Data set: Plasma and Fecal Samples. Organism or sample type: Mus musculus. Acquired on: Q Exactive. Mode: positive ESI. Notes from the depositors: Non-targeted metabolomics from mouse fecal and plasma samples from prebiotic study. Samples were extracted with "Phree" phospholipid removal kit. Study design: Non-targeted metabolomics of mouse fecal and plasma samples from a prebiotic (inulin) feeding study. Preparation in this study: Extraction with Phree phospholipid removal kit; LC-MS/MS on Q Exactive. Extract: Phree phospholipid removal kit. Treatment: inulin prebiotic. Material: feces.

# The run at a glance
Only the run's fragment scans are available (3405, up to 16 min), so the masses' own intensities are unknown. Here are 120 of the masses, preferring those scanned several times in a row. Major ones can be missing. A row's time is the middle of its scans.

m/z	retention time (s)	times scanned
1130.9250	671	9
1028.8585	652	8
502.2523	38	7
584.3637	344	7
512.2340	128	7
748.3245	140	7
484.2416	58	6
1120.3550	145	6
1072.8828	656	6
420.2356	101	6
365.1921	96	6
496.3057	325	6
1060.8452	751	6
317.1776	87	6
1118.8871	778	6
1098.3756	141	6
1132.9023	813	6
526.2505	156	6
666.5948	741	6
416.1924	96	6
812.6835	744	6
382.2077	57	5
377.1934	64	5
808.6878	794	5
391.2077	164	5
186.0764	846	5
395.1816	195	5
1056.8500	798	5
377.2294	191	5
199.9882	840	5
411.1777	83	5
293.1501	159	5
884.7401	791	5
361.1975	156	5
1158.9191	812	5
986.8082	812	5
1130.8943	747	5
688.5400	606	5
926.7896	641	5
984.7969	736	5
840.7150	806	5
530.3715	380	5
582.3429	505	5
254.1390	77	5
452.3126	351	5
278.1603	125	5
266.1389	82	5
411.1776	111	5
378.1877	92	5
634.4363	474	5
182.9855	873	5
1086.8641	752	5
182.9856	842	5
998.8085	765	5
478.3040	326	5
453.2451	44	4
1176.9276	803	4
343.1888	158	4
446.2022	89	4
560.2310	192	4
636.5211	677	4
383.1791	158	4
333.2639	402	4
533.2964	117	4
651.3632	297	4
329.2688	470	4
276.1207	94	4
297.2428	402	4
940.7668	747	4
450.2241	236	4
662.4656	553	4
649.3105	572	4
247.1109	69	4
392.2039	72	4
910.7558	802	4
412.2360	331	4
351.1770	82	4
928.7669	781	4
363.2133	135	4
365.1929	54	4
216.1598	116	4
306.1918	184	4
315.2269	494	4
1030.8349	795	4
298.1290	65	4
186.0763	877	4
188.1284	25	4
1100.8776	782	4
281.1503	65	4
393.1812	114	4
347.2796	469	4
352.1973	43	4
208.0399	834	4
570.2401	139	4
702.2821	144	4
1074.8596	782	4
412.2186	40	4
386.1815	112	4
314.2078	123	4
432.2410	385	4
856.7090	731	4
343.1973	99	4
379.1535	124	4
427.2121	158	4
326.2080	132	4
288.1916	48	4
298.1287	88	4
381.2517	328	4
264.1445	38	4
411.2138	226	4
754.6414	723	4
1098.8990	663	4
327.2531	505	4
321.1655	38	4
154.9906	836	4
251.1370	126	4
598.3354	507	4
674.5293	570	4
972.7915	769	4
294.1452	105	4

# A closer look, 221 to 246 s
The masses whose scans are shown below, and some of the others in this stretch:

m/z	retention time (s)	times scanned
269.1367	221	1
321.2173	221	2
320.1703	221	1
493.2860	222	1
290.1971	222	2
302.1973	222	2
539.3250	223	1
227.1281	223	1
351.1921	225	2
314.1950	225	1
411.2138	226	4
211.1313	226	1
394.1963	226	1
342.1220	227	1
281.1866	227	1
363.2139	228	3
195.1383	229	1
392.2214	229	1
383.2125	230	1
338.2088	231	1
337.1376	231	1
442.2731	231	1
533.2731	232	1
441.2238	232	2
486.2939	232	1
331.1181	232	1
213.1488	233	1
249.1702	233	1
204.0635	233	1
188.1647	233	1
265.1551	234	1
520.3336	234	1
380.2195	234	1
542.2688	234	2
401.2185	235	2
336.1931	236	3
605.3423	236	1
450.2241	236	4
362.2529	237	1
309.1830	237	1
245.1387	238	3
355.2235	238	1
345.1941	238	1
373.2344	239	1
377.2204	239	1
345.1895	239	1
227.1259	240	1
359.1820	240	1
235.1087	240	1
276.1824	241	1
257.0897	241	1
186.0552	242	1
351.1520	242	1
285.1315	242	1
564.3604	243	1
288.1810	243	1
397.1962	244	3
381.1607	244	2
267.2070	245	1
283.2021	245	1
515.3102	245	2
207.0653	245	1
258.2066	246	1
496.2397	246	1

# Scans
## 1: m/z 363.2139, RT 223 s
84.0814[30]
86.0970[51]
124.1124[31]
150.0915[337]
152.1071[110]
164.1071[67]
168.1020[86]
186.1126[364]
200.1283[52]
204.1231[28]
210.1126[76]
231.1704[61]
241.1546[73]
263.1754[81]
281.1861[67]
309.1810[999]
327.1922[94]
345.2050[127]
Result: Ion C16H31N2O7+, likely [M+H]+ of C16H30N2O7; structure open. (p = 0.76).
Peak assignments: m/z 86.0970 C5H12N+; m/z 150.0915 C9H12NO+; m/z 152.1071 C9H14NO+; m/z 164.1071 C10H14NO+; m/z 168.1020 C9H14NO2+; m/z 186.1126 C9H16NO3+; m/z 200.1283 C10H18NO3+; m/z 231.1704 C11H23N2O3+; m/z 241.1546 C12H21N2O3+; m/z 263.1754 C15H23N2O2+; m/z 281.1861 C15H25N2O3+; m/z 309.1810 C16H25N2O4+; m/z 327.1922 C16H27N2O5+

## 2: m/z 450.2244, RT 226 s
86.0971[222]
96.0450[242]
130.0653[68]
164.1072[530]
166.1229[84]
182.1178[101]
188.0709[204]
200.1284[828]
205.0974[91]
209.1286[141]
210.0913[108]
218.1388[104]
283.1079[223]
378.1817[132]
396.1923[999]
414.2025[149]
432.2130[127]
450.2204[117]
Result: Ion C22H32N3O7+, likely [M+H]+ of C22H31N3O7; structure open. (p = 0.78).
Peak assignments: m/z 86.0971 C5H12N+; m/z 96.0450 C5H6NO+; m/z 130.0653 C9H8N+; m/z 164.1072 C10H14NO+; m/z 166.1229 C10H16NO+; m/z 182.1178 C10H16NO2+; m/z 188.0709 C11H10NO2+; m/z 200.1284 C10H18NO3+; m/z 205.0974 C11H13N2O2+; m/z 209.1286 C11H17N2O2+; m/z 210.0913 C14H12NO+; m/z 218.1388 C10H20NO4+; m/z 378.1817 C22H24N3O3+; m/z 396.1923 C22H26N3O4+; m/z 414.2025 C22H28N3O5+; m/z 432.2130 C22H30N3O6+; m/z 450.2204 precursor

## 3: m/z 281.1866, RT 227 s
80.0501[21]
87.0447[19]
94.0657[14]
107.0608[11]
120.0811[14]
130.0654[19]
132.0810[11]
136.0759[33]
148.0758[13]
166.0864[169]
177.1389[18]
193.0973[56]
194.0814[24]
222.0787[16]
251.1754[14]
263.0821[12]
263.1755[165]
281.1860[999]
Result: Best ion formula, uncertain: C15H25N2O3+. (p = 0.53).
Peak assignments: m/z 80.0501 C5H6N+; m/z 87.0447 C4H7O2+; m/z 94.0657 C6H8N+; m/z 107.0608 C6H7N2+; m/z 120.0811 C8H10N+; m/z 130.0654 C9H8N+; m/z 132.0810 C9H10N+; m/z 136.0759 C8H10NO+; m/z 148.0758 C9H10NO+; m/z 166.0864 C9H12NO2+; m/z 177.1389 C11H17N2+; m/z 193.0973 C10H13N2O2+; m/z 194.0814 C10H12NO3+; m/z 251.1754 C14H23N2O2+; m/z 263.1755 C15H23N2O2+; m/z 281.1860 precursor

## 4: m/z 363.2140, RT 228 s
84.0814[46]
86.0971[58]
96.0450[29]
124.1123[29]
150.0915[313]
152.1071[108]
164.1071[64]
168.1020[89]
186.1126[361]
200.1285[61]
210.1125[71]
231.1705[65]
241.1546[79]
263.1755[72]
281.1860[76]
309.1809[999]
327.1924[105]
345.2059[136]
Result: Ion C16H31N2O7+, likely [M+H]+ of C16H30N2O7; structure open. (p = 0.76).
Peak assignments: m/z 84.0814 C5H10N+; m/z 86.0971 C5H12N+; m/z 150.0915 C9H12NO+; m/z 152.1071 C9H14NO+; m/z 164.1071 C10H14NO+; m/z 168.1020 C9H14NO2+; m/z 186.1126 C9H16NO3+; m/z 200.1285 C10H18NO3+; m/z 231.1705 C11H23N2O3+; m/z 241.1546 C12H21N2O3+; m/z 263.1755 C15H23N2O2+; m/z 281.1860 C15H25N2O3+; m/z 309.1809 C16H25N2O4+; m/z 327.1924 C16H27N2O5+

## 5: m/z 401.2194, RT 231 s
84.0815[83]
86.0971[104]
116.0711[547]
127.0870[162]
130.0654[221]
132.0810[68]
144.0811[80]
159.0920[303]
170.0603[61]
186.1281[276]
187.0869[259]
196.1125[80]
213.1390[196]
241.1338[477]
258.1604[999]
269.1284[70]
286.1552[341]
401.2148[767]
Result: Low-mass fragments fit 159.0920 C10H11N2+, 144.0811 C10H10N+, 132.0810 C9H10N+, 130.0654 C9H8N+, 127.0870 C6H11N2O+, 116.0711 C5H10NO2+, 86.0971 C5H12N+, 84.0815 C5H10N+. Commonly read as 159.0920 (tryptophan immonium), 130.0654 (indole methylene), though other structures fit. Formula candidates: C21H29N4O4+, score 0.40. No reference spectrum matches.

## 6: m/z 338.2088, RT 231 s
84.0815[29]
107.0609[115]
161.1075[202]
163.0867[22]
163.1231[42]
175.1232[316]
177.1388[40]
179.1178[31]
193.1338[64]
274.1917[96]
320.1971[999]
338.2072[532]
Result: Ion C17H28N3O4+, likely [M+H]+ of C17H27N3O4; structure open. (p = 0.86).
Peak assignments: m/z 107.0609 C6H7N2+; m/z 161.1075 C10H13N2+; m/z 163.1231 C10H15N2+; m/z 175.1232 C11H15N2+; m/z 193.1338 C11H17N2O+; m/z 274.1917 C16H24N3O+; m/z 320.1971 C17H26N3O3+; m/z 338.2072 precursor

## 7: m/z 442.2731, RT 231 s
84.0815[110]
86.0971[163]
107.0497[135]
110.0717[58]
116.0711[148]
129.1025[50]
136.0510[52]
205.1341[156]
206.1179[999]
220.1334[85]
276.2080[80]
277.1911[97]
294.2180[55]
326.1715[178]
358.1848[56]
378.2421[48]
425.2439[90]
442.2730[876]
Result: Ion C25H36N3O4+, likely [M+H]+ of C25H35N3O4; structure open. (p = 0.91).
Peak assignments: m/z 84.0815 C5H10N+; m/z 86.0971 C5H12N+; m/z 107.0497 C7H7O+; m/z 110.0717 C5H8N3+; m/z 116.0711 C5H10NO2+; m/z 129.1025 C6H13N2O+; m/z 136.0510 C6H6N3O+; m/z 205.1341 C12H17N2O+; m/z 206.1179 C12H16NO2+; m/z 220.1334 C13H18NO2+; m/z 276.2080 C16H26N3O+; m/z 277.1911 C16H25N2O2+; m/z 294.2180 C16H28N3O2+; m/z 425.2439 C25H33N2O4+; m/z 442.2730 precursor
Candidates for C25H35N3O4 [M+H]+, with the chance of each: NCCCCN(CCCNC(=O)CCc1ccc(O)cc1)C(=O)CCc1ccc(O)cc1 (in silico) 16%; O=C(CCc1ccc(O)cc1)NCCCCNCCCNC(=O)CCc1ccc(O)cc1 (in silico) 6%; not listed 78%

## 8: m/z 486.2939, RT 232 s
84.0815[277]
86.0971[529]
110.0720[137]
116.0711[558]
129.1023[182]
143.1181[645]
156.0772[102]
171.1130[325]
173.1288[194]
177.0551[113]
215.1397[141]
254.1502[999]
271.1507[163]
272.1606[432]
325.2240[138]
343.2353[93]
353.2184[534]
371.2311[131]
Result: Low-mass fragments fit 156.0772 C6H10N3O2+, 116.0711 C5H10NO2+, 86.0971 C5H12N+, 84.0815 C5H10N+. Commonly read as 86.0971 (leucine or isoleucine immonium), 84.0815 (lysine or pipecolate immonium), though other structures fit. No confident formula. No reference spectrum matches.

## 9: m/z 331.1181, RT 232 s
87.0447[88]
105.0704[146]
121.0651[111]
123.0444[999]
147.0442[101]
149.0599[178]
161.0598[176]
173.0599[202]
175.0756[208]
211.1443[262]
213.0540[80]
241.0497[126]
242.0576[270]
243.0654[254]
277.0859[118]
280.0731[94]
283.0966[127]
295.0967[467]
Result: Ion C18H19O6+, likely [M+H]+ of C18H18O6; structure open. (p = 0.82).
Peak assignments: m/z 87.0447 C4H7O2+; m/z 105.0704 C8H9+; m/z 121.0651 C8H9O+; m/z 123.0444 C7H7O2+; m/z 147.0442 C9H7O2+; m/z 149.0599 C9H9O2+; m/z 161.0598 C10H9O2+; m/z 173.0599 C11H9O2+; m/z 175.0756 C11H11O2+; m/z 241.0497 C14H9O4+; m/z 242.0576 C14H10O4+•; m/z 243.0654 C14H11O4+; m/z 277.0859 C18H13O3+; m/z 283.0966 C17H15O4+; m/z 295.0967 C18H15O4+
Candidates for C18H18O6 [M+H]+, with the chance of each: sesamin dicatechol, Oc1ccc(C2OCC3C(c4ccc(O)c(O)c4)OCC23)cc1O 11%; not listed 89%

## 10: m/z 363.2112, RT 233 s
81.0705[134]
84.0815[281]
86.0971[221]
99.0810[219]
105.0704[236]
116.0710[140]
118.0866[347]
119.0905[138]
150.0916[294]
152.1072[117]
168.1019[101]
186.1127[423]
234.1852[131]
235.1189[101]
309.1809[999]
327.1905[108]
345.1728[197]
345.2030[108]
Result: Best ion formula, uncertain: C16H31N2O7+. This scan alone may not settle the call. (p = 0.71).
Peak assignments: m/z 81.0705 C6H9+; m/z 84.0815 C5H10N+; m/z 86.0971 C5H12N+; m/z 99.0810 C6H11O+; m/z 105.0704 C8H9+; m/z 116.0710 C5H10NO2+; m/z 118.0866 C5H12NO2+; m/z 150.0916 C9H12NO+; m/z 152.1072 C9H14NO+; m/z 168.1019 C9H14NO2+; m/z 186.1127 C9H16NO3+; m/z 234.1852 C15H24NO+; m/z 235.1189 C10H19O6+; m/z 309.1809 C16H25N2O4+; m/z 345.2030 C16H29N2O6+

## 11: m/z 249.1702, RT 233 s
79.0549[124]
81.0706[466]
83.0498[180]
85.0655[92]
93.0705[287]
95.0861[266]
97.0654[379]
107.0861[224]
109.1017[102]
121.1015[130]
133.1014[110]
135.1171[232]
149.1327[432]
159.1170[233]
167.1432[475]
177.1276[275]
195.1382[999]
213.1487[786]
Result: Ion C12H25O5+, likely [M+H]+ of C12H24O5; structure open. (p = 0.98).
Peak assignments: m/z 79.0549 C6H7+; m/z 81.0706 C6H9+; m/z 83.0498 C5H7O+; m/z 85.0655 C5H9O+; m/z 93.0705 C7H9+; m/z 95.0861 C7H11+; m/z 97.0654 C6H9O+; m/z 107.0861 C8H11+; m/z 109.1017 C8H13+; m/z 121.1015 C9H13+; m/z 133.1014 C10H13+; m/z 135.1171 C10H15+; m/z 149.1327 C11H17+; m/z 159.1170 C12H15+; m/z 167.1432 C11H19O+; m/z 177.1276 C12H17O+; m/z 195.1382 C12H19O2+; m/z 213.1487 C12H21O3+
Candidates for C12H24O5 [M+H]+, with the chance of each: O=C(O)CCCCCCCCC(O)C(O)CO (in silico) 9%; O=C(O)CCCCCCCC(O)C(O)CCO (in silico) 3%; not listed 88%

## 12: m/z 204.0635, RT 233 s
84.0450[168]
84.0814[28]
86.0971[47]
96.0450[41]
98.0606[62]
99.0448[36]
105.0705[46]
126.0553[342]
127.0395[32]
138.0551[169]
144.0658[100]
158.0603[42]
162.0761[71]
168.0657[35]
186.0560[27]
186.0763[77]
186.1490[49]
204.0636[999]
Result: Low-mass fragments fit 127.0395 C6H7O3+, 126.0553 C6H8NO2+, 105.0705 C8H9+, 99.0448 C5H7O2+, 98.0606 C5H8NO+, 96.0450 C5H6NO+, 84.0814 C5H10N+, 84.0450 C4H6NO+. Commonly read as 84.0450 (glutamate or glutamine fragment), though other structures fit. Formula candidates: C9H11NNaO3+, score 0.09. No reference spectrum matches.

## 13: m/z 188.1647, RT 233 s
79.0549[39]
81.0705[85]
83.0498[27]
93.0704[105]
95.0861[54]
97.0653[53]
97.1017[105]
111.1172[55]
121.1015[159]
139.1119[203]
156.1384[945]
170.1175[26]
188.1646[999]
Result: Composition C10H22NO2+; not identified further. (p = 1.00).
Peak assignments: m/z 79.0549 C6H7+; m/z 81.0705 C6H9+; m/z 93.0704 C7H9+; m/z 95.0861 C7H11+; m/z 97.0653 C6H9O+; m/z 97.1017 C7H13+; m/z 111.1172 C8H15+; m/z 121.1015 C9H13+; m/z 139.1119 C9H15O+; m/z 156.1384 C9H18NO+; m/z 188.1646 precursor

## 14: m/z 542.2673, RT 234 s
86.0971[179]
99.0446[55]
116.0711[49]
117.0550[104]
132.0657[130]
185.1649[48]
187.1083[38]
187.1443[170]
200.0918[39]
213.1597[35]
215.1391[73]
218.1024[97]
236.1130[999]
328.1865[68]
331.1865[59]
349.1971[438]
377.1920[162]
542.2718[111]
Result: Ion C25H40N3O10+, likely [M+H]+ of C25H39N3O10; structure open. (p = 0.99). Class: Carboxylic acids and derivatives.
Peak assignments: m/z 86.0971 C5H12N+; m/z 99.0446 C5H7O2+; m/z 116.0711 C5H10NO2+; m/z 117.0550 C5H9O3+; m/z 132.0657 C5H10NO3+; m/z 185.1649 C10H21N2O+; m/z 187.1443 C9H19N2O2+; m/z 215.1391 C10H19N2O3+; m/z 218.1024 C9H16NO5+; m/z 236.1130 C9H18NO6+; m/z 328.1865 C15H26N3O5+; m/z 331.1865 C15H27N2O6+; m/z 349.1971 C15H29N2O7+; m/z 377.1920 C16H29N2O8+; m/z 542.2718 precursor
Candidates for C25H39N3O10 [M+H]+, with the chance of each: CCC(C)C(NC(=O)C(NCC(=O)C(O)C(O)C(O)CO)C(C)O)C(=O)NC(Cc1ccccc1)C(=O)O (in silico) 8%; CC(C)CC(NC(=O)C(NCC(=O)C(O)C(O)C(O)CO)C(C)O)C(=O)NC(Cc1ccccc1)C(=O)O (in silico) 7%; not listed 85%

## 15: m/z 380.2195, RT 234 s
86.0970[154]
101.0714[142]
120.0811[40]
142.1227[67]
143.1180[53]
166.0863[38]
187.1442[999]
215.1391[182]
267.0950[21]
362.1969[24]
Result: Ion C19H30N3O5+, likely [M+H]+ of C19H29N3O5; structure open. (p = 0.99). Class: Polypeptides.
Peak assignments: m/z 86.0970 C5H12N+; m/z 101.0714 C4H9N2O+; m/z 120.0811 C8H10N+; m/z 142.1227 C8H16NO+; m/z 143.1180 C7H15N2O+; m/z 187.1442 C9H19N2O2+; m/z 215.1391 C10H19N2O3+
Candidates for C19H29N3O5 [M+H]+, with the chance of each: Thr-Ile-Phe, CCC(C)C(NC(=O)C(N)C(C)O)C(=O)NC(Cc1ccccc1)C(=O)O 44%; Thr-Leu-Phe, CC(C)CC(NC(=O)C(N)C(C)O)C(=O)NC(Cc1ccccc1)C(=O)O 7%; not listed 49%

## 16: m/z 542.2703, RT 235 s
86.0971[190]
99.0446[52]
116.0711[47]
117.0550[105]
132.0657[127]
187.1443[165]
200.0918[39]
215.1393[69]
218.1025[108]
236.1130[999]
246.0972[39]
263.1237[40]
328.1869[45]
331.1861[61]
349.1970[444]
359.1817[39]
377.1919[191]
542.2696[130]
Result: Ion C25H40N3O10+, likely [M+H]+ of C25H39N3O10; structure open. (p = 0.99).
Peak assignments: m/z 86.0971 C5H12N+; m/z 99.0446 C5H7O2+; m/z 116.0711 C5H10NO2+; m/z 117.0550 C5H9O3+; m/z 132.0657 C5H10NO3+; m/z 187.1443 C9H19N2O2+; m/z 215.1393 C10H19N2O3+; m/z 218.1025 C9H16NO5+; m/z 236.1130 C9H18NO6+; m/z 328.1869 C15H26N3O5+; m/z 331.1861 C15H27N2O6+; m/z 349.1970 C15H29N2O7+; m/z 377.1919 C16H29N2O8+; m/z 542.2696 precursor
Candidates for C25H39N3O10 [M+H]+, with the chance of each: CCC(C)C(NC(=O)C(NCC(=O)C(O)C(O)C(O)CO)C(C)O)C(=O)NC(Cc1ccccc1)C(=O)O (in silico) 8%; CC(C)CC(NC(=O)C(NCC(=O)C(O)C(O)C(O)CO)C(C)O)C(=O)NC(Cc1ccccc1)C(=O)O (in silico) 7%; not listed 85%

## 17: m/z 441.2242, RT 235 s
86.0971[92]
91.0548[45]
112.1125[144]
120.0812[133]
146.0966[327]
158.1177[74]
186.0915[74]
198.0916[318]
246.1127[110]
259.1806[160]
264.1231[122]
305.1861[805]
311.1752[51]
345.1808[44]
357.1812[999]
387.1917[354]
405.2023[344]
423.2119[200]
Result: Ion C21H33N2O8+, likely [M+H]+ of C21H32N2O8; structure open. (p = 0.86). Class: Carboxylic acids and derivatives.
Peak assignments: m/z 86.0971 C5H12N+; m/z 91.0548 C7H7+; m/z 112.1125 C7H14N+; m/z 120.0812 C8H10N+; m/z 146.0966 C10H12N+; m/z 158.1177 C8H16NO2+; m/z 186.0915 C12H12NO+; m/z 198.0916 C13H12NO+; m/z 246.1127 C14H16NO3+; m/z 259.1806 C16H23N2O+; m/z 264.1231 C14H18NO4+; m/z 305.1861 C17H25N2O3+; m/z 311.1752 C19H23N2O2+; m/z 345.1808 C19H25N2O4+; m/z 357.1812 C20H25N2O4+; m/z 387.1917 C21H27N2O5+; m/z 405.2023 C21H29N2O6+; m/z 423.2119 C21H31N2O7+

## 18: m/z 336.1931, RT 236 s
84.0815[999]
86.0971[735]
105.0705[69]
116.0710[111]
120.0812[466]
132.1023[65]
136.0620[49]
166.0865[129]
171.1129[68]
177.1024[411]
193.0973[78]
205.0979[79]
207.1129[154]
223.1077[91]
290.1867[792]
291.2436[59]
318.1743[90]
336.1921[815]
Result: Ion C17H26N3O4+, likely [M+H]+ of C17H25N3O4; structure open. This scan alone may not settle the call. (p = 0.74).
Peak assignments: m/z 84.0815 C5H10N+; m/z 86.0971 C5H12N+; m/z 105.0705 C8H9+; m/z 116.0710 C5H10NO2+; m/z 120.0812 C8H10N+; m/z 132.1023 C6H14NO2+; m/z 166.0865 C9H12NO2+; m/z 171.1129 C8H15N2O2+; m/z 177.1024 C10H13N2O+; m/z 193.0973 C10H13N2O2+; m/z 205.0979 C11H13N2O2+; m/z 207.1129 C11H15N2O2+; m/z 223.1077 C11H15N2O3+; m/z 290.1867 C16H24N3O2+; m/z 336.1921 precursor
Candidates for C17H25N3O4 [M+H]+, with the chance of each: Ile-Gly-Phe, CCC(C)C(N)C(=O)NCC(=O)NC(Cc1ccccc1)C(=O)O 42%; Leu-Gly-Phe, CC(C)CC(N)C(=O)NCC(=O)NC(Cc1ccccc1)C(=O)O 11%; not listed 47%

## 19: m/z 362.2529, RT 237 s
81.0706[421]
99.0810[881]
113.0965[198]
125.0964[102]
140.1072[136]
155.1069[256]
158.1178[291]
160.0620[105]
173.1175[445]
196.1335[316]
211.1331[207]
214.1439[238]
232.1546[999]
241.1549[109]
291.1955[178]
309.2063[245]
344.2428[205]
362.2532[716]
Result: Best ion formula, uncertain: C18H36NO6+. Another ion of the same compound would help confirm this. (p = 0.56).
Peak assignments: m/z 81.0706 C6H9+; m/z 99.0810 C6H11O+; m/z 113.0965 C7H13O+; m/z 125.0964 C8H13O+; m/z 140.1072 C8H14NO+; m/z 155.1069 C9H15O2+; m/z 158.1178 C8H16NO2+; m/z 173.1175 C9H17O3+; m/z 196.1335 C11H18NO2+; m/z 214.1439 C11H20NO3+; m/z 232.1546 C11H22NO4+; m/z 291.1955 C18H27O3+; m/z 309.2063 C18H29O4+; m/z 344.2428 C18H34NO5+; m/z 362.2532 precursor

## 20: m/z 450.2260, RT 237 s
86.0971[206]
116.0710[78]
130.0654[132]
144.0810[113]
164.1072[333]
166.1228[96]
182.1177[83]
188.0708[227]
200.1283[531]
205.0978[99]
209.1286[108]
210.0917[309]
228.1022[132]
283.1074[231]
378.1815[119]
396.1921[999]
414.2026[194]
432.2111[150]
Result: Ion C22H32N3O7+, likely [M+H]+ of C22H31N3O7; structure open. (p = 0.78).
Peak assignments: m/z 86.0971 C5H12N+; m/z 116.0710 C5H10NO2+; m/z 130.0654 C9H8N+; m/z 144.0810 C10H10N+; m/z 164.1072 C10H14NO+; m/z 166.1228 C10H16NO+; m/z 182.1177 C10H16NO2+; m/z 188.0708 C11H10NO2+; m/z 200.1283 C10H18NO3+; m/z 205.0978 C11H13N2O2+; m/z 209.1286 C11H17N2O2+; m/z 210.0917 C14H12NO+; m/z 228.1022 C14H14NO2+; m/z 378.1815 C22H24N3O3+; m/z 396.1921 C22H26N3O4+; m/z 414.2026 C22H28N3O5+

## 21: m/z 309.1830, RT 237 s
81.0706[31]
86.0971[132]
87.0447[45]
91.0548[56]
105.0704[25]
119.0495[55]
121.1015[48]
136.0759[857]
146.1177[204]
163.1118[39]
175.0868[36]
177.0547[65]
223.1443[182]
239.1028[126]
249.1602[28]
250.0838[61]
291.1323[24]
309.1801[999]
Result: Ion C16H25N2O4+, likely [M+H]+ of C16H24N2O4; structure open. (p = 0.83).
Peak assignments: m/z 86.0971 C5H12N+; m/z 87.0447 C4H7O2+; m/z 91.0548 C7H7+; m/z 119.0495 C8H7O+; m/z 121.1015 C9H13+; m/z 136.0759 C8H10NO+; m/z 146.1177 C7H16NO2+; m/z 163.1118 C11H15O+; m/z 175.0868 C10H11N2O+; m/z 177.0547 C10H9O3+; m/z 223.1443 C12H19N2O2+; m/z 239.1028 C11H15N2O4+; m/z 309.1801 precursor

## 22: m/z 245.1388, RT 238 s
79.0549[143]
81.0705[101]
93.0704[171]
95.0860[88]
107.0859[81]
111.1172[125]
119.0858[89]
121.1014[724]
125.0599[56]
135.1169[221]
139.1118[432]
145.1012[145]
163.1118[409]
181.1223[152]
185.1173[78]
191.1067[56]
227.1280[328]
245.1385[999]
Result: Ion C12H21O5+, likely [M+H]+ of C12H20O5; structure open. (p = 0.93).
Peak assignments: m/z 79.0549 C6H7+; m/z 81.0705 C6H9+; m/z 93.0704 C7H9+; m/z 95.0860 C7H11+; m/z 107.0859 C8H11+; m/z 111.1172 C8H15+; m/z 119.0858 C9H11+; m/z 121.1014 C9H13+; m/z 125.0599 C7H9O2+; m/z 135.1169 C10H15+; m/z 139.1118 C9H15O+; m/z 145.1012 C11H13+; m/z 163.1118 C11H15O+; m/z 181.1223 C11H17O2+; m/z 185.1173 C10H17O3+; m/z 191.1067 C12H15O2+; m/z 227.1280 C12H19O4+; m/z 245.1385 precursor

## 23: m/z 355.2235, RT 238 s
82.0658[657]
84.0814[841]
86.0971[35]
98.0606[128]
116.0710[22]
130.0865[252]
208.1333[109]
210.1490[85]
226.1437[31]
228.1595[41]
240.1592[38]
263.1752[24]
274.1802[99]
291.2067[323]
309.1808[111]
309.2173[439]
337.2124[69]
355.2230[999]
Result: Best ion formula, uncertain: C18H31N2O5+. Another ion of the same compound would help confirm this. (p = 0.89).
Peak assignments: m/z 82.0658 C5H8N+; m/z 84.0814 C5H10N+; m/z 86.0971 C5H12N+; m/z 98.0606 C5H8NO+; m/z 130.0865 C6H12NO2+; m/z 208.1333 C12H18NO2+; m/z 210.1490 C12H20NO2+; m/z 228.1595 C12H22NO3+; m/z 240.1592 C13H22NO3+; m/z 274.1802 C17H24NO2+; m/z 291.2067 C17H27N2O2+; m/z 309.1808 C16H25N2O4+; m/z 309.2173 C17H29N2O3+; m/z 337.2124 C18H29N2O4+; m/z 355.2230 precursor

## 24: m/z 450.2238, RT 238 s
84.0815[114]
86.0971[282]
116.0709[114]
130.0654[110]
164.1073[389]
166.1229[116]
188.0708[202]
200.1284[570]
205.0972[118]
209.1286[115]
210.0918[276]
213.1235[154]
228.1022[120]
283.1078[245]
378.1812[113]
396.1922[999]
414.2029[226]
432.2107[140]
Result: Ion C22H32N3O7+, likely [M+H]+ of C22H31N3O7; structure open. (p = 0.78).
Peak assignments: m/z 84.0815 C5H10N+; m/z 86.0971 C5H12N+; m/z 116.0709 C5H10NO2+; m/z 130.0654 C9H8N+; m/z 164.1073 C10H14NO+; m/z 166.1229 C10H16NO+; m/z 188.0708 C11H10NO2+; m/z 200.1284 C10H18NO3+; m/z 205.0972 C11H13N2O2+; m/z 209.1286 C11H17N2O2+; m/z 210.0918 C14H12NO+; m/z 213.1235 C10H17N2O3+; m/z 228.1022 C14H14NO2+; m/z 378.1812 C22H24N3O3+; m/z 396.1922 C22H26N3O4+; m/z 414.2029 C22H28N3O5+

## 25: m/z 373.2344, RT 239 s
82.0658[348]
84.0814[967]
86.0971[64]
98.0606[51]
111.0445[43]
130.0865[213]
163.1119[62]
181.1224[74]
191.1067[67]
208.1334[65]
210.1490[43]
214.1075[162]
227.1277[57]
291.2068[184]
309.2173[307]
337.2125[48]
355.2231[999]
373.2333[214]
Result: Ion C18H33N2O6+, likely [M+H]+ of C18H32N2O6; structure open. (p = 0.94). Class: Carboxylic acids and derivatives.
Peak assignments: m/z 82.0658 C5H8N+; m/z 84.0814 C5H10N+; m/z 86.0971 C5H12N+; m/z 98.0606 C5H8NO+; m/z 111.0445 C6H7O2+; m/z 130.0865 C6H12NO2+; m/z 163.1119 C11H15O+; m/z 181.1224 C11H17O2+; m/z 191.1067 C12H15O2+; m/z 208.1334 C12H18NO2+; m/z 210.1490 C12H20NO2+; m/z 214.1075 C10H16NO4+; m/z 227.1277 C12H19O4+; m/z 291.2068 C17H27N2O2+; m/z 309.2173 C17H29N2O3+; m/z 337.2125 C18H29N2O4+; m/z 355.2231 C18H31N2O5+; m/z 373.2333 precursor

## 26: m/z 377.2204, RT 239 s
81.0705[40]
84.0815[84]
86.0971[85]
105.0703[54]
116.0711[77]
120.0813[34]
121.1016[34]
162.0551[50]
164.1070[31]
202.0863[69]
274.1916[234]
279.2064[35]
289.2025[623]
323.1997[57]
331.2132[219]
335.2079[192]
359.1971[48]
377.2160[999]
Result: Low-mass fragments fit 121.1016 C9H13+, 120.0813 C8H10N+, 116.0711 C5H10NO2+, 105.0703 C8H9+, 86.0971 C5H12N+, 84.0815 C5H10N+, 81.0705 C6H9+. Formula candidates: C19H29N4O4+, score 0.14. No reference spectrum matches.

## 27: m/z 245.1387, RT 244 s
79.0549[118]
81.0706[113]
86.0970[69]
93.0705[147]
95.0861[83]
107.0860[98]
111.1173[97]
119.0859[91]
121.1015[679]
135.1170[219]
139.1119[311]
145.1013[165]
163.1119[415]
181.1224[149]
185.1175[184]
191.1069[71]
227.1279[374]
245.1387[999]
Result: Level 4: C12H20O5 | [M+H]+.
Peak assignments: m/z 79.0549 C6H7+; m/z 81.0706 C6H9+; m/z 93.0705 C7H9+; m/z 95.0861 C7H11+; m/z 107.0860 C8H11+; m/z 111.1173 C8H15+; m/z 119.0859 C9H11+; m/z 121.1015 C9H13+; m/z 135.1170 C10H15+; m/z 139.1119 C9H15O+; m/z 145.1013 C11H13+; m/z 163.1119 C11H15O+; m/z 181.1224 C11H17O2+; m/z 185.1175 C10H17O3+; m/z 191.1069 C12H15O2+; m/z 227.1279 C12H19O4+; m/z 245.1387 precursor

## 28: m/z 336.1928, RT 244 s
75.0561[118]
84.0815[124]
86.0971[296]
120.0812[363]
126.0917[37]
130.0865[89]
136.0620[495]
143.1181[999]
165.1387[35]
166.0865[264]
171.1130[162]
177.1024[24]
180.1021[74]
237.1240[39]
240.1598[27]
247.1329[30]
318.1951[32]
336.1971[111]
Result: Ion C17H26N3O4+, likely [M+H]+ of C17H25N3O4; structure open. (p = 0.95).
Peak assignments: m/z 75.0561 C2H7N2O+; m/z 84.0815 C5H10N+; m/z 86.0971 C5H12N+; m/z 120.0812 C8H10N+; m/z 130.0865 C6H12NO2+; m/z 143.1181 C7H15N2O+; m/z 166.0865 C9H12NO2+; m/z 171.1130 C8H15N2O2+; m/z 180.1021 C10H14NO2+
Candidates for C17H25N3O4 [M+H]+, with the chance of each: Gly-Leu-Phe, CC(C)CC(NC(=O)CN)C(=O)NC(Cc1ccccc1)C(=O)O 11%; Leu-Gly-Phe, CC(C)CC(N)C(=O)NCC(=O)NC(Cc1ccccc1)C(=O)O 5%; Val-Ala-Phe, CC(NC(=O)C(N)C(C)C)C(=O)NC(Cc1ccccc1)C(=O)O 4%; not listed 80%

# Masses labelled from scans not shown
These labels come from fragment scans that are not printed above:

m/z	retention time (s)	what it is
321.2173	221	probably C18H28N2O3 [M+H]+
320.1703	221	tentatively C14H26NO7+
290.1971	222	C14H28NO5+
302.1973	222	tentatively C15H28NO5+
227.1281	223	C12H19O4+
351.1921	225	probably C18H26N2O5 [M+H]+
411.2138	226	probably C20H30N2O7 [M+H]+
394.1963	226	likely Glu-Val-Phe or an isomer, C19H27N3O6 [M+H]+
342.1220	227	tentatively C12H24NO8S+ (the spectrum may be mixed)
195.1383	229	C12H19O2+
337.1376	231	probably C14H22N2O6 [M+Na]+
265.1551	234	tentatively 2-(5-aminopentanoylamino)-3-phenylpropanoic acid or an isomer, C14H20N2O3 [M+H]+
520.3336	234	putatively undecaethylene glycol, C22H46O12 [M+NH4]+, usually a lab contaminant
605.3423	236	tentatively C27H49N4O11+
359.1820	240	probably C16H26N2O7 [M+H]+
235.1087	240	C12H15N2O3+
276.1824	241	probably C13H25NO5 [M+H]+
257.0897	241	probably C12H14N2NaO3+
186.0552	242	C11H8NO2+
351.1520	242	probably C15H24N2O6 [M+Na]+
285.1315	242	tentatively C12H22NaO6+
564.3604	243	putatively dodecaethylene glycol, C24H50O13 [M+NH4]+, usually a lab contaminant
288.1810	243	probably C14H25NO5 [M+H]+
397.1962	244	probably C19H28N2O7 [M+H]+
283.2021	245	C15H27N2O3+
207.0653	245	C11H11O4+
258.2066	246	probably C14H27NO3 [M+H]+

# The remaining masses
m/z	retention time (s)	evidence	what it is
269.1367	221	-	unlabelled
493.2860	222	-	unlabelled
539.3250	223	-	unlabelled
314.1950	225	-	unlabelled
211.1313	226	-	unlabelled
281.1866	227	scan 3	tentatively C15H25N2O3+
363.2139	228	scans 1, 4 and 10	probably C16H30N2O7 [M+H]+
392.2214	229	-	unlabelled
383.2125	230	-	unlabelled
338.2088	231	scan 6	probably C17H27N3O4 [M+H]+
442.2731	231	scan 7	probably C25H35N3O4 [M+H]+
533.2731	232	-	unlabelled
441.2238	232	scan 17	probably C21H32N2O8 [M+H]+
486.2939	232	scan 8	unlabelled
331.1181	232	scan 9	probably C18H18O6 [M+H]+
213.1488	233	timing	probably [M+H-2H2O]+ of the molecule that gives 249.1702 (C12H24O5)
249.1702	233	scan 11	probably C12H24O5 [M+H]+
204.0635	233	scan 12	unlabelled
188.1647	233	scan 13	C10H22NO2+
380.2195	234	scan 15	probably C19H29N3O5 [M+H]+
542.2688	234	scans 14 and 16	probably C25H39N3O10 [M+H]+
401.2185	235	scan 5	unlabelled
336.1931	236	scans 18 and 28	probably C17H25N3O4 [M+H]+
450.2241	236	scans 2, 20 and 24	probably C22H31N3O7 [M+H]+
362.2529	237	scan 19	tentatively C18H36NO6+
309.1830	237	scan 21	probably C16H24N2O4 [M+H]+
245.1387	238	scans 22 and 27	probably C12H20O5 [M+H]+
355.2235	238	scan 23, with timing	probably [M+H-H2O]+ of the molecule that gives 373.2344 (C18H32N2O6)
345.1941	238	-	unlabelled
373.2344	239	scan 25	probably C18H32N2O6 [M+H]+
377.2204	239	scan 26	unlabelled
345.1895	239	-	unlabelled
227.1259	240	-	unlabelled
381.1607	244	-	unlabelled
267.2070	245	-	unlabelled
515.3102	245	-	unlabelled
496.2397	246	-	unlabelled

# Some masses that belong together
- At 233 s, 2 masses probably come from one molecule, C12H24O5: 249.1702 [M+H]+ and 213.1488 [M+H-2H2O]+.
- At 239 s, 2 masses probably come from one molecule, C18H32N2O6: 373.2344 [M+H]+ and 355.2235 [M+H-H2O]+.